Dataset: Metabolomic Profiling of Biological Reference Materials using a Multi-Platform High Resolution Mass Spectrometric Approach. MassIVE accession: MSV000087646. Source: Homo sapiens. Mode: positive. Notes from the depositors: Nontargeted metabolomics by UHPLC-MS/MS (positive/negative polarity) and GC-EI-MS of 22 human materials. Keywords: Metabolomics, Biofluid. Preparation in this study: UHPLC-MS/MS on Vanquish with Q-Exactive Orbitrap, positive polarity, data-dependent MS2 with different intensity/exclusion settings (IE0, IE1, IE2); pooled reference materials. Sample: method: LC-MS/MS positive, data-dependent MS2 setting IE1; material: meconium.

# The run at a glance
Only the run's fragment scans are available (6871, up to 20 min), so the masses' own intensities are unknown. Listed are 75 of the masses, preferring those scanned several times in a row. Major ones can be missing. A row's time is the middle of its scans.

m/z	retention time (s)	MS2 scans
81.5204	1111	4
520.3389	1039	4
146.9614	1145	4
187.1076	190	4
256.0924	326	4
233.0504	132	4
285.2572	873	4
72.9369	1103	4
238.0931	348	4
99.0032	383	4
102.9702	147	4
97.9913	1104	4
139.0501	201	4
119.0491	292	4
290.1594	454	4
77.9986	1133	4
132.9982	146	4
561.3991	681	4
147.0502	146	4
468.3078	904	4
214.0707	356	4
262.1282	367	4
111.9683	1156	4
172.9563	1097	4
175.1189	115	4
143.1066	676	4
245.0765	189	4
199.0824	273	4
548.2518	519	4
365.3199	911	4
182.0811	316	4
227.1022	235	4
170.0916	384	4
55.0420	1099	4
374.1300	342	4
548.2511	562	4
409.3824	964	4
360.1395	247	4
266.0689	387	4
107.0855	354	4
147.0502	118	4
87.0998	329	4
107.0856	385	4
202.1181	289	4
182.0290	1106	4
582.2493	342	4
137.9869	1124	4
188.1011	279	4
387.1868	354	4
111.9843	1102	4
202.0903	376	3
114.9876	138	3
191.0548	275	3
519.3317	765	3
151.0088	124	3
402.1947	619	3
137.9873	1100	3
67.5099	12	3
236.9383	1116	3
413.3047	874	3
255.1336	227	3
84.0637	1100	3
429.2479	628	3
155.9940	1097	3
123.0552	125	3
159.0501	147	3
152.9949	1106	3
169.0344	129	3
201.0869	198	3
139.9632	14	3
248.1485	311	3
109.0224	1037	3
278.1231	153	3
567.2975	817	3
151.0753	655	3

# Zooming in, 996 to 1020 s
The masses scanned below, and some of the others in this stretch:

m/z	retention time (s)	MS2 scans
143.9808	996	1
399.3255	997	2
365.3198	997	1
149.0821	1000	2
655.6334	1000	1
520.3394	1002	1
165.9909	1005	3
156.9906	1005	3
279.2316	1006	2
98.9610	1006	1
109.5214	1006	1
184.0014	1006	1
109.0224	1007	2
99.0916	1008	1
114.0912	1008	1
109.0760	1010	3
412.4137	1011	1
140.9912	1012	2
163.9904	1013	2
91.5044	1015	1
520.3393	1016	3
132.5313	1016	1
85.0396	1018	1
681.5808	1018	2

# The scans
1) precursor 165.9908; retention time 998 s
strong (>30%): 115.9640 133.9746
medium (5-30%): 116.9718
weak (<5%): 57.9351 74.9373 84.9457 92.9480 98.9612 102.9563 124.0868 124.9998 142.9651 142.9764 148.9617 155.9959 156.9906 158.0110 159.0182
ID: Likely inorganic or metal-containing ion. Estimated probability 0.80.

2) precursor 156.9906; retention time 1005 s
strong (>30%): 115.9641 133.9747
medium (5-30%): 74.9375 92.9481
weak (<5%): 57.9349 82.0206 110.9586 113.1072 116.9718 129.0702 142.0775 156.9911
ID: Likely inorganic or metal-containing ion. Estimated probability 0.80.

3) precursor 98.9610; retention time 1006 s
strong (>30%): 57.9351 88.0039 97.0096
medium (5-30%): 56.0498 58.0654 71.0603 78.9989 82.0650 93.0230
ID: No annotation.

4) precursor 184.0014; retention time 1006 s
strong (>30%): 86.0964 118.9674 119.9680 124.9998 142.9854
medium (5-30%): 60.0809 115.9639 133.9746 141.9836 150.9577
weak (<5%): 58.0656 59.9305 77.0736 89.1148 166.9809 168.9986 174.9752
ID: Likely inorganic or metal-containing ion. Estimated probability 0.80.

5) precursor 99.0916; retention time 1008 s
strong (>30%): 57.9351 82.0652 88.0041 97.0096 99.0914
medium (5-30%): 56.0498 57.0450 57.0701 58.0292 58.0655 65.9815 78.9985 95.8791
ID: Likely formula C5H10N2 ([M+H]+, ion C5H11N2+).

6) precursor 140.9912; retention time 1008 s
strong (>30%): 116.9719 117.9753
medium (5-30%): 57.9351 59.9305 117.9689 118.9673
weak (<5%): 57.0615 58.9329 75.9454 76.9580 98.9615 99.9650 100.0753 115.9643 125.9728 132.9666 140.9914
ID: Likely inorganic or metal-containing ion. Estimated probability 0.80.

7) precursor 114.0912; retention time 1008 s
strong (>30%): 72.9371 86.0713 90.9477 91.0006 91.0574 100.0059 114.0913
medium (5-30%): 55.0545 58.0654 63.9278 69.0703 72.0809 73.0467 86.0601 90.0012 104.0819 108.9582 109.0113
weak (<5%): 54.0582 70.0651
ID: Best ion formula, uncertain: C6H12NO+. Another ion of the same compound would help confirm this.

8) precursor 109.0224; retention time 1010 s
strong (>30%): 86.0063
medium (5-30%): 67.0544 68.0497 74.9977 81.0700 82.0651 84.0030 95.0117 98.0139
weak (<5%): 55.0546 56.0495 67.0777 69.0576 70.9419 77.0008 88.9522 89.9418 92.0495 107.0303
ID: Not annotated.

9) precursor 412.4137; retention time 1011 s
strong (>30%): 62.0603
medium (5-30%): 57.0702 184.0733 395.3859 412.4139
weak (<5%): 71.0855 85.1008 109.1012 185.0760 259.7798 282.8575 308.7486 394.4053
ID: Level 3: NAE 24:0 | C26H53NO2 | [M+H]+.
Peak formulas, by exact mass:
  57.0702: C4H9+
  62.0603: C2H8NO+
  394.4053: C26H52NO+ loss of H2O
  412.4139: precursor

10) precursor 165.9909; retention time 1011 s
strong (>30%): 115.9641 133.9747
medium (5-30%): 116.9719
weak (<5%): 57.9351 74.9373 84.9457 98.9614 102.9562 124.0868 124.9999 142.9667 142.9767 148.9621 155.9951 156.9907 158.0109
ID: Likely inorganic or metal-containing ion. Estimated probability 0.80.

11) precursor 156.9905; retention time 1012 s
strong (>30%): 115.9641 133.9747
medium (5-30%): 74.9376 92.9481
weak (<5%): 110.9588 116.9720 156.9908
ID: Likely inorganic or metal-containing ion. Estimated probability 0.80.

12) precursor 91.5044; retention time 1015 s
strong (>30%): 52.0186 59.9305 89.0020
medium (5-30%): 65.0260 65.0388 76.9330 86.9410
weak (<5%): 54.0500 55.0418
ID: Unknown.

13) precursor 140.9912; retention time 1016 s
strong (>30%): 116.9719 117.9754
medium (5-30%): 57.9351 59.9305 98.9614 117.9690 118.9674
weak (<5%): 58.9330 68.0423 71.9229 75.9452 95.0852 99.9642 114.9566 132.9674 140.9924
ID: Likely inorganic or metal-containing ion. Estimated probability 0.80.

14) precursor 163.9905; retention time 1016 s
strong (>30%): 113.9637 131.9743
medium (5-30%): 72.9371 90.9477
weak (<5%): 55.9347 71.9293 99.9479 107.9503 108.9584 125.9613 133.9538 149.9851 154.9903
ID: Likely inorganic or metal-containing ion. Estimated probability 0.80.

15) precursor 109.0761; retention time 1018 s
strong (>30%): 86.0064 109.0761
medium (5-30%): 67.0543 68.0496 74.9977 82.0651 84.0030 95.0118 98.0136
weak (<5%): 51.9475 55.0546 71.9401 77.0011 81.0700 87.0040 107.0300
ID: Ion formula C6H9N2+; adduct and structure open. A better scan would help confirm this.

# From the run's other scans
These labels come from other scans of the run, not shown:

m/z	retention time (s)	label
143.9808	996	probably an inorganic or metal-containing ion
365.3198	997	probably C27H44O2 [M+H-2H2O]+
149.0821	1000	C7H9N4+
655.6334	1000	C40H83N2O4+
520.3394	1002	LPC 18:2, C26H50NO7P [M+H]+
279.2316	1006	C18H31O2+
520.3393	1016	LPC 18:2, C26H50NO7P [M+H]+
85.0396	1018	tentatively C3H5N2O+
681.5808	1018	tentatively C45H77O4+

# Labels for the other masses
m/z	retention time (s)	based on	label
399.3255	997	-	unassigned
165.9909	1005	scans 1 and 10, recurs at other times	probably an inorganic or metal-containing ion (perhaps background, or a peak's tail)
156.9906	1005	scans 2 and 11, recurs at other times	probably an inorganic or metal-containing ion (perhaps background, or a peak's tail)
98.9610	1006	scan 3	unassigned
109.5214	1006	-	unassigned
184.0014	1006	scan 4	probably an inorganic or metal-containing ion
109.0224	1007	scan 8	unassigned
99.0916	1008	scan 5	probably C5H10N2 [M+H]+
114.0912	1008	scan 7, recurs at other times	tentatively C6H12NO+ (perhaps background, or a peak's tail)
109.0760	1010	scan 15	probably C6H9N2+
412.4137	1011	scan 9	NAE 24:0, C26H53NO2 [M+H]+
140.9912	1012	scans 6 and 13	probably an inorganic or metal-containing ion
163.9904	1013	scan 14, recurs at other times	probably an inorganic or metal-containing ion (perhaps background, or a peak's tail)
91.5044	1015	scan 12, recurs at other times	unassigned (perhaps background, or a peak's tail)
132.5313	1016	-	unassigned